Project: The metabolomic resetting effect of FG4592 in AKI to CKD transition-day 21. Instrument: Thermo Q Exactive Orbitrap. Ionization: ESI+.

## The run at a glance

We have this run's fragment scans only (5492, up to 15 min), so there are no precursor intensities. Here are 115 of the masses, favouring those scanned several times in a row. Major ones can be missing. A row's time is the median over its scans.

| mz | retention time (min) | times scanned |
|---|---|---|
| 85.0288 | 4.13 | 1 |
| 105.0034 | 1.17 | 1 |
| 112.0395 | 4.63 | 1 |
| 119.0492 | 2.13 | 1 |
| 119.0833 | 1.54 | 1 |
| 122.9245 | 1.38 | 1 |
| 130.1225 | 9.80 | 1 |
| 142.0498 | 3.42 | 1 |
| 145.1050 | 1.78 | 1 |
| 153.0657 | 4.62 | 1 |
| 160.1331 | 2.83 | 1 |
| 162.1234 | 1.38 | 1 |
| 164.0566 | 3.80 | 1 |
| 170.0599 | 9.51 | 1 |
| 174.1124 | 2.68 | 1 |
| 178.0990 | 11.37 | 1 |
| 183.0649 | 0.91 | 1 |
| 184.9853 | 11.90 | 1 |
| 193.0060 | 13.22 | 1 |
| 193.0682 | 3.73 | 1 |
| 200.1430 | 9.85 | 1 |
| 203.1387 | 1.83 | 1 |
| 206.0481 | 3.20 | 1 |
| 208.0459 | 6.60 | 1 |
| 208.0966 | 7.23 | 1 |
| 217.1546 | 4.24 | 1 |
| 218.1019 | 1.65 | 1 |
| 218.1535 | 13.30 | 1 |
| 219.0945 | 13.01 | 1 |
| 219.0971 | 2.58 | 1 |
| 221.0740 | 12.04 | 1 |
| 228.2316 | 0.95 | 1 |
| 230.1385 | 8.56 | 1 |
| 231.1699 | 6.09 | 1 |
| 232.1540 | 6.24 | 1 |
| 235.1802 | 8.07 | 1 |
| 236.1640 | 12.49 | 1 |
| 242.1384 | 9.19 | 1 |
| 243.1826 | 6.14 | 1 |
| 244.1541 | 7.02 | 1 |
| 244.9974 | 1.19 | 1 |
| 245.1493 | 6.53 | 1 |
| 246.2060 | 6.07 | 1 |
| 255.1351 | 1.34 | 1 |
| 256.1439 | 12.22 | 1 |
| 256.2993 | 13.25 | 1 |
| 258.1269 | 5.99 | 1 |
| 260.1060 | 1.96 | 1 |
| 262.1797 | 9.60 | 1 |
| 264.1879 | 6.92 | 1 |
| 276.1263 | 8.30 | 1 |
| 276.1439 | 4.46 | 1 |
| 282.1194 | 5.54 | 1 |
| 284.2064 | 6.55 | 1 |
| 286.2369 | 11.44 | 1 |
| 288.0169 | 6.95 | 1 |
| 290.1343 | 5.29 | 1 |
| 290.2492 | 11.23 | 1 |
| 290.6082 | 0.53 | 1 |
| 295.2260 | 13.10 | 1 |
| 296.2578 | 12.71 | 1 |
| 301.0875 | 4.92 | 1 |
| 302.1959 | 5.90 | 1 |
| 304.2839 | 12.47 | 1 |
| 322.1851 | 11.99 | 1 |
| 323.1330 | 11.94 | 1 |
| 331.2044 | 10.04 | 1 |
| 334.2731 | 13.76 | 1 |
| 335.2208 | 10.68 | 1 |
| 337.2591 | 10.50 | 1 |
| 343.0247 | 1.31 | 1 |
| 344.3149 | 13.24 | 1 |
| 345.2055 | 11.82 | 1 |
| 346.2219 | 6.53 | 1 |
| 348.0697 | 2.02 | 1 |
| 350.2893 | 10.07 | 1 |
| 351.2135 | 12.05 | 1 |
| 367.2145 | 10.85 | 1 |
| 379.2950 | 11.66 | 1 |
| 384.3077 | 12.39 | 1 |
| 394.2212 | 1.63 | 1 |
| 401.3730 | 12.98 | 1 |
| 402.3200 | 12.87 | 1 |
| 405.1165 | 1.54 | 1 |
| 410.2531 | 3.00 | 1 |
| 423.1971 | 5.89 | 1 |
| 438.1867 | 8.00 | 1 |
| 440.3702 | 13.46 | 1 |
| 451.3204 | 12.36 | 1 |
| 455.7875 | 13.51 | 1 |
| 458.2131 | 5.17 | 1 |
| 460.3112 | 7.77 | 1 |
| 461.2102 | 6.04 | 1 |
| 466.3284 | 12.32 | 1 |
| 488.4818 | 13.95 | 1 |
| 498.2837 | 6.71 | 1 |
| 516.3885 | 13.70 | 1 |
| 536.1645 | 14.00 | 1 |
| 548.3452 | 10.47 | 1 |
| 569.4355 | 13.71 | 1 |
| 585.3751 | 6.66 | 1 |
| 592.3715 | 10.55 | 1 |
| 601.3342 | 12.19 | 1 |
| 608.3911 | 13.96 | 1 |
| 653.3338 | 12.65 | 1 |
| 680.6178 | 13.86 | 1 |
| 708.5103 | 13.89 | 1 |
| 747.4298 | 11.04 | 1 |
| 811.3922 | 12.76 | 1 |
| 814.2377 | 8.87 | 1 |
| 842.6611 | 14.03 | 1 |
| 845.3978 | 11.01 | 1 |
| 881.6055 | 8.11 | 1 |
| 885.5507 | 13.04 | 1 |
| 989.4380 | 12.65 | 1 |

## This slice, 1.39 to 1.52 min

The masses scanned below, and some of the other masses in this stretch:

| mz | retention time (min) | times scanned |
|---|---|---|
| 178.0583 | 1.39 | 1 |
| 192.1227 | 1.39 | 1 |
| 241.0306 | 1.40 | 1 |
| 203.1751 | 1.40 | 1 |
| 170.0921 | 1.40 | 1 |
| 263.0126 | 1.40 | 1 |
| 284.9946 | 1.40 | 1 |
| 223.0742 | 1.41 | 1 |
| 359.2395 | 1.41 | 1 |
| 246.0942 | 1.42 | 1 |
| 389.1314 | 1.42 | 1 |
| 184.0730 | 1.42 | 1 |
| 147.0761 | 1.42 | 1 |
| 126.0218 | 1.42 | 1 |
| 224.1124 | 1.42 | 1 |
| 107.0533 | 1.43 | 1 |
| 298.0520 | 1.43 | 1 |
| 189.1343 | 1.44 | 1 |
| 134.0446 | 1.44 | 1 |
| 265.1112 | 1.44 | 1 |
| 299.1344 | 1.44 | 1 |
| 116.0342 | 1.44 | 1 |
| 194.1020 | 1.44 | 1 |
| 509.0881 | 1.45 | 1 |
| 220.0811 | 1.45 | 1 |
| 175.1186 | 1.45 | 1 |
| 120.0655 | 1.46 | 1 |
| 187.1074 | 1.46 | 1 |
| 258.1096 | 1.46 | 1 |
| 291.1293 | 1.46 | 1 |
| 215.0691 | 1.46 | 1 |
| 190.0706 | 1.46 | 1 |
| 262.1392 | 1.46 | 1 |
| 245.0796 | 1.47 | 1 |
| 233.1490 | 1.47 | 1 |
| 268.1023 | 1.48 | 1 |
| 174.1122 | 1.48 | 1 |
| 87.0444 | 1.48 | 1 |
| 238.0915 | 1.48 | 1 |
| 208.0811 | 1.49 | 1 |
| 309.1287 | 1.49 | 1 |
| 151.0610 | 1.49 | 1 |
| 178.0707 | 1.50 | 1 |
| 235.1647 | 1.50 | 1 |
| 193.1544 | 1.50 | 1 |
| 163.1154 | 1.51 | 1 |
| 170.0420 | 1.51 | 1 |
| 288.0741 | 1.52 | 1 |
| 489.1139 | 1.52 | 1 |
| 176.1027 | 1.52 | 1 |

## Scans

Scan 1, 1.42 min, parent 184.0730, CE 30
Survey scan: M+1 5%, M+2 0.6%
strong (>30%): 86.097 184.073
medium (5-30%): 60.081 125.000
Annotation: C5H15NO4P, seen as [M]+. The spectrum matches Phosphocholine, C[N+](C)(C)CCOP(=O)(O)O (MSI level 2). (Organonitrogen compounds).
Peak assignments:
- m/z 184.073 C5H15NO4P+ (precursor)
- m/z 125.000 C2H6O4P+
- m/z 86.097 C5H12N+
- m/z 60.081 C3H10N+ protonated trimethylamine

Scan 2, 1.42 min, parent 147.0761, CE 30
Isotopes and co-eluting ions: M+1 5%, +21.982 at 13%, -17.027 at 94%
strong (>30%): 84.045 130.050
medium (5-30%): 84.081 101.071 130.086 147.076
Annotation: Putatively Glutamine (C5H10N2O3, [M+H]+): NC(=O)CCC(N)C(=O)O. (Carboxylic acids and derivatives).
Peak assignments:
- m/z 147.076 C5H11N2O3+ (precursor)
- m/z 130.050 C5H8NO3+
- m/z 101.071 C4H9N2O+
- m/z 84.045 C4H6NO+

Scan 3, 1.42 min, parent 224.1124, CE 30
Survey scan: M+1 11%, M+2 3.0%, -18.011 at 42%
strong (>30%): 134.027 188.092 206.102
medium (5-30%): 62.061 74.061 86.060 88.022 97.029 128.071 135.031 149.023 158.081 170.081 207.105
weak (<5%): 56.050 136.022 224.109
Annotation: Ion C8H18NO6+, likely [M+H]+ of C8H17NO6; structure open. Confidence 0.96. Likely class: Organooxygen compounds.
Peak assignments:
- m/z 206.102 C8H16NO5+
- m/z 188.092 C8H14NO4+
- m/z 170.081 C8H12NO3+
- m/z 158.081 C7H12NO3+
- m/z 128.071 C6H10NO2+
- m/z 97.029 C5H5O2+
- m/z 86.060 C4H8NO+
- m/z 74.061 C3H8NO+
- m/z 62.061 C2H8NO+
- m/z 56.050 C3H6N+
Chance of each structure for C8H17NO6 [M+H]+:
- O=CC(NCCO)C(O)C(O)C(O)CO (in silico) 12%
- 3-(2-hydroxyethylamino)-6-(hydroxymethyl)oxane-2,4,5-triol, OCCNC1C(O)OC(CO)C(O)C1O 7%
- OCCNCC1OC(O)(CO)C(O)C1O 4%
- other 77%

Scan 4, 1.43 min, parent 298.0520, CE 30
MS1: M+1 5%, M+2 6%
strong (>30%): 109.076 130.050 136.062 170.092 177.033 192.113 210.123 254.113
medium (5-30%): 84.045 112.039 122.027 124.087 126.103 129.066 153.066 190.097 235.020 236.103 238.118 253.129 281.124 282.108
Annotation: [M+H]+ of C8H15N3O5S2; a weak lead is Cystinylglycine, NC(CSSCC(N)C(=O)NCC(=O)O)C(=O)O or something close to it. Confidence 0.58.
Peak assignments:
- m/z 235.020 C7H11N2O3S2+
- m/z 177.033 C5H9N2O3S+
- m/z 170.092 C7H12N3O2+
- m/z 153.066 C7H9N2O2+
- m/z 136.062 C4H10NO4+
- m/z 130.050 C5H8NO3+
- m/z 129.066 C5H9N2O2+
- m/z 126.103 C6H12N3+
- m/z 124.087 C6H10N3+
- m/z 122.027 C3H8NO2S+
- m/z 112.039 C5H6NO2+
- m/z 109.076 C6H9N2+
- m/z 84.045 C4H6NO+
Chance of each structure for C8H15N3O5S2 [M+H]+:
- Cystinylglycine, NC(CSSCC(N)C(=O)NCC(=O)O)C(=O)O 43%
- NCC(=O)NC(CSSCC(N)C(=O)O)C(=O)O 6%
- other 51%

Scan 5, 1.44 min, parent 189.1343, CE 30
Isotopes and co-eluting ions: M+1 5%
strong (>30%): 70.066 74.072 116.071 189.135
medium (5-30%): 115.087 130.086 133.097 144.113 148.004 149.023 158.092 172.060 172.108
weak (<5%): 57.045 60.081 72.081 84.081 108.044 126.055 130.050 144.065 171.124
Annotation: Ion C7H17N4O2+, likely [M+H]+ of C7H16N4O2; structure open. Confidence 0.99. Likely class: Carboxylic acids and derivatives.
Peak assignments:
- m/z 189.135 C7H17N4O2+ (precursor)
- m/z 172.108 C7H14N3O2+
- m/z 171.124 C7H15N4O+
- m/z 158.092 C6H12N3O2+
- m/z 144.113 C6H14N3O+
- m/z 133.097 C5H13N2O2+
- m/z 130.086 C6H12NO2+
- m/z 116.071 C5H10NO2+
- m/z 115.087 C5H11N2O+
- m/z 84.081 C5H10N+
- m/z 72.081 C4H10N+
- m/z 70.066 C4H8N+
- m/z 60.081 C3H10N+
- m/z 57.045 C2H5N2+
Chance of each structure for C7H16N4O2 [M+H]+:
- Targinine, CNC(=N)NCCCC(N)C(=O)O 49%
- other 51%

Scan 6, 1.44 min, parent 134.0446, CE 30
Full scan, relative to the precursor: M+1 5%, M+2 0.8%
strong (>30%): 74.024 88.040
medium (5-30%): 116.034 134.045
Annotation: Composition C4H8NO4+; not identified further. Confidence 1.00. Likely class: Carboxylic acids and derivatives.
Peak assignments:
- m/z 134.045 C4H8NO4+ (precursor)
- m/z 116.034 C4H6NO3+
- m/z 88.040 C3H6NO2+
- m/z 74.024 C2H4NO2+

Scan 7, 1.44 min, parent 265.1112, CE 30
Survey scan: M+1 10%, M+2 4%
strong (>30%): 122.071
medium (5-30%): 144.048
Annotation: Composition C12H17N4OS+; not identified further. Confidence 1.00. Likely class: Diazines.
Peak assignments:
- m/z 144.048 C6H10NOS+
- m/z 122.071 C6H8N3+

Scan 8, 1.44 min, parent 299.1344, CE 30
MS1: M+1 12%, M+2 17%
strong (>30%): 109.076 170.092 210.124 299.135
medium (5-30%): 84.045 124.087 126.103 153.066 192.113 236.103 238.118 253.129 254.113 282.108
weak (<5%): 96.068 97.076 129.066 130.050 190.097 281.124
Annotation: Ion C12H19N4O5+, likely [M+H]+ of C12H18N4O5; structure open. Confidence 0.99. Likely class: Carboxylic acids and derivatives.
Peak assignments:
- m/z 299.135 C12H19N4O5+ (precursor)
- m/z 238.118 C11H16N3O3+
- m/z 236.103 C11H14N3O3+
- m/z 210.124 C10H16N3O2+
- m/z 192.113 C10H14N3O+
- m/z 190.097 C10H12N3O+
- m/z 170.092 C7H12N3O2+
- m/z 153.066 C7H9N2O2+
- m/z 130.050 C5H8NO3+
- m/z 129.066 C5H9N2O2+
- m/z 126.103 C6H12N3+
- m/z 124.087 C6H10N3+
- m/z 109.076 C6H9N2+
- m/z 97.076 C5H9N2+
- m/z 84.045 C4H6NO+
Chance of each structure for C12H18N4O5 [M+H]+:
- Cn1cncc1CC(NC(=O)CCC(N)C(=O)O)C(=O)O (in silico) 15%
- other 85%

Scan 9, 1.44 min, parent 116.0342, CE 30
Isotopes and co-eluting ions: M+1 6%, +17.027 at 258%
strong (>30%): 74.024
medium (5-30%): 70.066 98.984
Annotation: Composition C4H6NO3+; not identified further. Confidence 1.00.
Peak assignments:
- m/z 74.024 C2H4NO2+
Chance of each structure for C4H5NO3 [M+H]+:
- 3-aminooxolane-2,5-dione, NC1CC(=O)OC1=O 22%
- 4-oxoazetidine-2-carboxylic acid, O=C1CC(C(=O)O)N1 5%
- other 73%

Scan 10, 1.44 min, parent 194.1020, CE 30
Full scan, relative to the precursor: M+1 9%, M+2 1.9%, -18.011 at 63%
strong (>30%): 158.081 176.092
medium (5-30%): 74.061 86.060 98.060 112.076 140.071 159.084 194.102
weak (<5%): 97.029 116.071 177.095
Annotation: Ion C7H16NO5+, likely [M+H]+ of C7H15NO5; structure open. Confidence 0.99. Likely class: Organooxygen compounds.
Peak assignments:
- m/z 194.102 C7H16NO5+ (precursor)
- m/z 176.092 C7H14NO4+
- m/z 158.081 C7H12NO3+
- m/z 140.071 C7H10NO2+
- m/z 116.071 C5H10NO2+
- m/z 112.076 C6H10NO+
- m/z 98.060 C5H8NO+
- m/z 97.029 C5H5O2+
- m/z 86.060 C4H8NO+
- m/z 74.061 C3H8NO+
Chance of each structure for C7H15NO5 [M+H]+:
- 5-(ethylamino)oxane-2,3,4,6-tetrol, CCNC1C(O)OC(O)C(O)C1O 5%
- 2-(ethylaminooxy)-3,4,5-trihydroxypentanal, CCNOC(C=O)C(O)C(O)CO 4%
- N-Methylglucosamine, CNC(C=O)C(O)C(O)C(O)CO 3%
- other 88%

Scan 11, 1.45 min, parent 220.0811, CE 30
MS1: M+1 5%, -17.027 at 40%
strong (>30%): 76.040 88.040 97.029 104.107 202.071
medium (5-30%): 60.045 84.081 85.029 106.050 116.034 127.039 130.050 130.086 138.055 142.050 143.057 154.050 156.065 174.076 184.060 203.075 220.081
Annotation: Composition C8H14NO6+; not identified further. Confidence 1.00. Likely class: Carboxylic acids and derivatives.
Peak assignments:
- m/z 220.081 C8H14NO6+ (precursor)
- m/z 202.071 C8H12NO5+
- m/z 184.060 C8H10NO4+
- m/z 174.076 C7H12NO4+
- m/z 156.065 C7H10NO3+
- m/z 154.050 C7H8NO3+
- m/z 142.050 C6H8NO3+
- m/z 138.055 C7H8NO2+
- m/z 130.086 C6H12NO2+
- m/z 130.050 C5H8NO3+
- m/z 127.039 C6H7O3+
- m/z 116.034 C4H6NO3+
- m/z 106.050 C3H8NO3+
- m/z 104.107 C5H14NO+
- m/z 97.029 C5H5O2+
- m/z 88.040 C3H6NO2+
- m/z 85.029 C4H5O2+
- m/z 84.081 C5H10N+
- m/z 76.040 C2H6NO2+
- m/z 60.045 C2H6NO+

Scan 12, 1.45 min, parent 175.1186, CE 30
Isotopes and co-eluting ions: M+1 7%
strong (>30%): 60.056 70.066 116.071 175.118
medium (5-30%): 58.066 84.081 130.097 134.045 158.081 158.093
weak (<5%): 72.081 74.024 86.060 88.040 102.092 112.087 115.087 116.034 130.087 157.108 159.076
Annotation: [M+H]+ of C6H14N4O2; best candidate, uncertain: Arginine, NC(N)=NCCCC(N)C(=O)O. Confidence 0.67. Likely class: Carboxylic acids and derivatives.
Peak assignments:
- m/z 175.118 C6H15N4O2+ (precursor)
- m/z 158.093 C6H12N3O2+
- m/z 157.108 C6H13N4O+
- m/z 130.097 C5H12N3O+
- m/z 116.071 C5H10NO2+
- m/z 115.087 C5H11N2O+
- m/z 112.087 C5H10N3+
- m/z 102.092 C5H12NO+
- m/z 88.040 C3H6NO2+
- m/z 86.060 C4H8NO+
- m/z 84.081 C5H10N+
- m/z 74.024 C2H4NO2+
- m/z 72.081 C4H10N+
- m/z 70.066 C4H8N+
- m/z 58.066 C3H8N+
Chance of each structure for C6H14N4O2 [M+H]+:
- Arginine, NC(N)=NCCCC(N)C(=O)O 67%
- other 33%

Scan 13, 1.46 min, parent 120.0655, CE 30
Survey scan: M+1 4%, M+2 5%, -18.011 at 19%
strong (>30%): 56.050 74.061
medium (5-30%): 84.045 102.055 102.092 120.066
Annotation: Composition C4H10NO3+; not identified further. Confidence 1.00. Likely class: Carboxylic acids and derivatives.
Peak assignments:
- m/z 120.066 C4H10NO3+ (precursor)
- m/z 102.055 C4H8NO2+
- m/z 84.045 C4H6NO+
- m/z 74.061 C3H8NO+
- m/z 56.050 C3H6N+

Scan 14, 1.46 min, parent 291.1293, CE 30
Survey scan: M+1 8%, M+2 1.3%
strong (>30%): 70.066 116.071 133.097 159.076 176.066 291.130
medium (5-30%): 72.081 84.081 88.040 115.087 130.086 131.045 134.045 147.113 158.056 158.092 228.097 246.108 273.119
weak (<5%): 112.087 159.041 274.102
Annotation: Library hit: Argininosuccinic acid; C10H18N4O6; [M+H]+; N=C(NCCCC(N)C(=O)O)NC(CC(=O)O)C(=O)O. (Carboxylic acids and derivatives).
Peak assignments:
- m/z 291.130 C10H19N4O6+ (precursor)
- m/z 273.119 C10H17N4O5+
- m/z 246.108 C9H16N3O5+
- m/z 228.097 C9H14N3O4+
- m/z 176.066 C5H10N3O4+
- m/z 159.076 C6H11N2O3+
- m/z 158.056 C5H8N3O3+
- m/z 134.045 C4H8NO4+
- m/z 133.097 C5H13N2O2+
- m/z 131.045 C4H7N2O3+
- m/z 116.071 C5H10NO2+
- m/z 115.087 C5H11N2O+
- m/z 112.087 C5H10N3+
- m/z 88.040 C3H6NO2+
- m/z 72.081 C4H10N+
- m/z 70.066 C4H8N+

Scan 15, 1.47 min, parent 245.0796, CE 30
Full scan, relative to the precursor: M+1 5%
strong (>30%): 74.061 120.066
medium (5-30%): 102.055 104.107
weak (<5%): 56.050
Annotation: Ranked ion formulas (unconfirmed): C6H17N2O6S+ 0.39; C8H14N4O3P+ 0.10. By mass alone: 120.066 C4H10NO3+, 104.107 C5H14NO+, 102.055 C4H8NO2+, 74.061 C3H8NO+.

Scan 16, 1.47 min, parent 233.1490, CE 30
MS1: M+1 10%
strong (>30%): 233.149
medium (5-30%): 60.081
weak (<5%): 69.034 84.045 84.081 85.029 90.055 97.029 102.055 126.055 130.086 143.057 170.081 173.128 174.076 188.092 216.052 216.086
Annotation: Tentative composition C10H21N2O4+. Confidence 0.87.
Peak assignments:
- m/z 233.149 C10H21N2O4+ (precursor)
- m/z 188.092 C8H14NO4+
- m/z 174.076 C7H12NO4+
- m/z 173.128 C8H17N2O2+
- m/z 170.081 C8H12NO3+
- m/z 130.086 C6H12NO2+
- m/z 126.055 C6H8NO2+
- m/z 102.055 C4H8NO2+
- m/z 97.029 C5H5O2+
- m/z 90.055 C3H8NO2+
- m/z 85.029 C4H5O2+
- m/z 84.081 C5H10N+
- m/z 84.045 C4H6NO+
- m/z 69.034 C4H5O+
- m/z 60.081 C3H10N+

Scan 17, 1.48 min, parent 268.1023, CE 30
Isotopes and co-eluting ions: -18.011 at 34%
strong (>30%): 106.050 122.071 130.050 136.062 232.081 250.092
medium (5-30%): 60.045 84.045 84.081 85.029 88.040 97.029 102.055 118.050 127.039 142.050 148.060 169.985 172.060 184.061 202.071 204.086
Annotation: Ion C9H18NO8+, likely [M+H]+ of C9H17NO8; structure open. Confidence 1.00.
Peak assignments:
- m/z 250.092 C9H16NO7+
- m/z 232.081 C9H14NO6+
- m/z 204.086 C8H14NO5+
- m/z 202.071 C8H12NO5+
- m/z 184.061 C8H10NO4+
- m/z 172.060 C7H10NO4+
- m/z 148.060 C5H10NO4+
- m/z 142.050 C6H8NO3+
- m/z 136.062 C4H10NO4+
- m/z 130.050 C5H8NO3+
- m/z 127.039 C6H7O3+
- m/z 118.050 C4H8NO3+
- m/z 106.050 C3H8NO3+
- m/z 102.055 C4H8NO2+
- m/z 97.029 C5H5O2+
- m/z 88.040 C3H6NO2+
- m/z 85.029 C4H5O2+
- m/z 84.081 C5H10N+
- m/z 84.045 C4H6NO+
- m/z 60.045 C2H6NO+

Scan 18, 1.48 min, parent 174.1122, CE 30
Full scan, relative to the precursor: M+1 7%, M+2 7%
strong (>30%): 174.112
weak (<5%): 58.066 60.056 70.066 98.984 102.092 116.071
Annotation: Composition C8H16NO3+; not identified further. Confidence 1.00.
Peak assignments:
- m/z 174.112 C8H16NO3+ (precursor)
- m/z 116.071 C5H10NO2+
- m/z 102.092 C5H12NO+
- m/z 70.066 C4H8N+
- m/z 58.066 C3H8N+

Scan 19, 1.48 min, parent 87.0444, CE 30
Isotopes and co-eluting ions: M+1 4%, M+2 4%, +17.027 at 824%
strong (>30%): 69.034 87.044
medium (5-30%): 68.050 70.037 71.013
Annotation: Tentative composition C4H7O2+. Confidence 0.83.
Peak assignments:
- m/z 87.044 C4H7O2+ (precursor)
- m/z 71.013 C3H3O2+
- m/z 69.034 C4H5O+

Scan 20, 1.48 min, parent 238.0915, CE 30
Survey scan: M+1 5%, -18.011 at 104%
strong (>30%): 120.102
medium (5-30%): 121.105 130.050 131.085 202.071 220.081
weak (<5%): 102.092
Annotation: Composition C8H16NO7+; not identified further. Confidence 0.92.
Peak assignments:
- m/z 220.081 C8H14NO6+
- m/z 202.071 C8H12NO5+
- m/z 130.050 C5H8NO3+
- m/z 120.102 C5H14NO2+
- m/z 102.092 C5H12NO+

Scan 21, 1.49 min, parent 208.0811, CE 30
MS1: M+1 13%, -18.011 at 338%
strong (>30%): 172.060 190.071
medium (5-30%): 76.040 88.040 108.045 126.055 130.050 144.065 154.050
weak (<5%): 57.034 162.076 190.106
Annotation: Ion C7H14NO6+, likely [M+H]+ of C7H13NO6; structure open. Confidence 0.97. Likely class: Carboxylic acids and derivatives.
Peak assignments:
- m/z 190.071 C7H12NO5+
- m/z 172.060 C7H10NO4+
- m/z 162.076 C6H12NO4+
- m/z 154.050 C7H8NO3+
- m/z 144.065 C6H10NO3+
- m/z 130.050 C5H8NO3+
- m/z 126.055 C6H8NO2+
- m/z 108.045 C6H6NO+
- m/z 88.040 C3H6NO2+
- m/z 76.040 C2H6NO2+
- m/z 57.034 C3H5O+

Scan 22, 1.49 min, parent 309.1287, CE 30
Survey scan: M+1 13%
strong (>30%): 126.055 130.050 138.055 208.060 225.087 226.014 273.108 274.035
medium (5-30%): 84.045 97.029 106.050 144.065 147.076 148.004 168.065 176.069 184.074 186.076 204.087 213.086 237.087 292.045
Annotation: Ion C11H21N2O8+, likely [M+H]+ of C11H20N2O8; structure open. Confidence 0.93.
Peak assignments:
- m/z 273.108 C11H17N2O6+
- m/z 237.087 C11H13N2O4+
- m/z 225.087 C10H13N2O4+
- m/z 208.060 C10H10NO4+
- m/z 204.087 C8H14NO5+
- m/z 186.076 C8H12NO4+
- m/z 168.065 C8H10NO3+
- m/z 147.076 C5H11N2O3+
- m/z 144.065 C6H10NO3+
- m/z 138.055 C7H8NO2+
- m/z 130.050 C5H8NO3+
- m/z 126.055 C6H8NO2+
- m/z 106.050 C3H8NO3+
- m/z 97.029 C5H5O2+
- m/z 84.045 C4H6NO+

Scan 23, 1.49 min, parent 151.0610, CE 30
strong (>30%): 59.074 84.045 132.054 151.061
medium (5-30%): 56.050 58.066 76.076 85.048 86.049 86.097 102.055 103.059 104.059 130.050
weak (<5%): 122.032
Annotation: By mass alone: 102.055 C4H8NO2+, 84.045 C4H6NO+, 58.066 C3H8N+. Often a marker: 84.045 (glutamate or glutamine fragment); isomers are possible.

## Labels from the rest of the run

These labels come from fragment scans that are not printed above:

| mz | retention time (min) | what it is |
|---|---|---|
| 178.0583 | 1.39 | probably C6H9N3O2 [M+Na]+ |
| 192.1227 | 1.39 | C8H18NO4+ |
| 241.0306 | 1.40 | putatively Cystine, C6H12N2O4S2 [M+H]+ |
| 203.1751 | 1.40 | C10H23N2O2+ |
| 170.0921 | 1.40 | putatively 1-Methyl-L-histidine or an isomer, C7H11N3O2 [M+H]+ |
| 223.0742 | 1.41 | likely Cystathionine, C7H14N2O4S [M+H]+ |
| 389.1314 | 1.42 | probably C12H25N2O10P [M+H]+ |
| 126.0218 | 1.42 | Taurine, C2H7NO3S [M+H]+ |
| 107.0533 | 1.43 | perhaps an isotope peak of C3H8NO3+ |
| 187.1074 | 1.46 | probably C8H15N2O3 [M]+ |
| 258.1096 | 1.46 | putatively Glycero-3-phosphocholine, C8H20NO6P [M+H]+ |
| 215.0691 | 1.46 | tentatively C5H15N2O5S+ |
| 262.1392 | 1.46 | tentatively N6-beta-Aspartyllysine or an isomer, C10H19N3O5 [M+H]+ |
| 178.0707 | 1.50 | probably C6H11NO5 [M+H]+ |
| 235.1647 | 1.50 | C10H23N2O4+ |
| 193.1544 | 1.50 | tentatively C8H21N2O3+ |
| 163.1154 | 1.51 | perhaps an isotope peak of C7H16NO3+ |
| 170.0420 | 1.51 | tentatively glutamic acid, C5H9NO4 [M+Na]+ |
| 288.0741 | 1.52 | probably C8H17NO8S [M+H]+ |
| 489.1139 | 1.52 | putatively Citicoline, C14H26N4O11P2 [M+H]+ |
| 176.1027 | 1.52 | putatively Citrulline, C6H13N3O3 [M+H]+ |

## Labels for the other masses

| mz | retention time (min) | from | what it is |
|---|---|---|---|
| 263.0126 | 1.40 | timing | probably [M+Na]+ of the molecule that gives 241.0306 (putatively Cystine) |
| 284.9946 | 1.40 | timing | probably [M+2Na-H]+ of the molecule that gives 241.0306 (putatively Cystine) |
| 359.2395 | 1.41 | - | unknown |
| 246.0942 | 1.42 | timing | probably [M+Na]+ of the molecule that gives 224.1124 (C8H17NO6) |
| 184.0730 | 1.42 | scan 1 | putatively Phosphocholine, C5H15NO4P [M]+ |
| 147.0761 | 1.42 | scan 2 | putatively Glutamine, C5H10N2O3 [M+H]+ |
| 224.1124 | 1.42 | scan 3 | probably C8H17NO6 [M+H]+ |
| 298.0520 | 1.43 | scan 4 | tentatively Cystinylglycine or an isomer, C8H15N3O5S2 [M+H]+ |
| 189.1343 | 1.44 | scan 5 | probably C7H16N4O2 [M+H]+ |
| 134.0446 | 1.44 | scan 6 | C4H8NO4+ |
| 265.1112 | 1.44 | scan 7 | C12H17N4OS+ |
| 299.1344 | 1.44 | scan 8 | probably C12H18N4O5 [M+H]+ |
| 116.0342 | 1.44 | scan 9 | C4H6NO3+ |
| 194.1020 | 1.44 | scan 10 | probably C7H15NO5 [M+H]+ |
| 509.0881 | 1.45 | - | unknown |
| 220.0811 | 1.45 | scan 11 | C8H14NO6+ |
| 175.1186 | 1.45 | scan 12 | tentatively Arginine, C6H14N4O2 [M+H]+ |
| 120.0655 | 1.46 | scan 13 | C4H10NO3+ |
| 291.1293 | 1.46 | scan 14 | putatively Argininosuccinic acid, C10H18N4O6 [M+H]+ |
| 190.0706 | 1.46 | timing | probably [M+H-H2O]+ of the molecule that gives 208.0811 (C7H13NO6) |
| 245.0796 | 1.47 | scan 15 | unknown |
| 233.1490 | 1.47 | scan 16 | tentatively C10H21N2O4+ |
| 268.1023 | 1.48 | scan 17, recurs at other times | probably C9H17NO8 [M+H]+ (perhaps background, or a peak's tail) |
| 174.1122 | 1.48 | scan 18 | C8H16NO3+ |
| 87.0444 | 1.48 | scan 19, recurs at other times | tentatively C4H7O2+ (perhaps background, or a peak's tail) |
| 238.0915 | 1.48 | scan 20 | C8H16NO7+ |
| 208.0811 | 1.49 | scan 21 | probably C7H13NO6 [M+H]+ |
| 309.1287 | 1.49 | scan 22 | probably C11H20N2O8 [M+H]+ |
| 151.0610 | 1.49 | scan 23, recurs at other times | unknown (perhaps background, or a peak's tail) |

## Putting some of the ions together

- At 1.40 min, 3 masses probably come from one molecule, putatively Cystine (C6H12N2O4S2): 241.0306 [M+H]+, 263.0126 [M+Na]+ and 284.9946 [M+2Na-H]+.
- At 1.42 min, 2 masses probably come from one molecule, C8H17NO6: 224.1124 [M+H]+ and 246.0942 [M+Na]+.
- At 1.49 min, 2 masses probably come from one molecule, C7H13NO6: 208.0811 [M+H]+ and 190.0706 [M+H-H2O]+.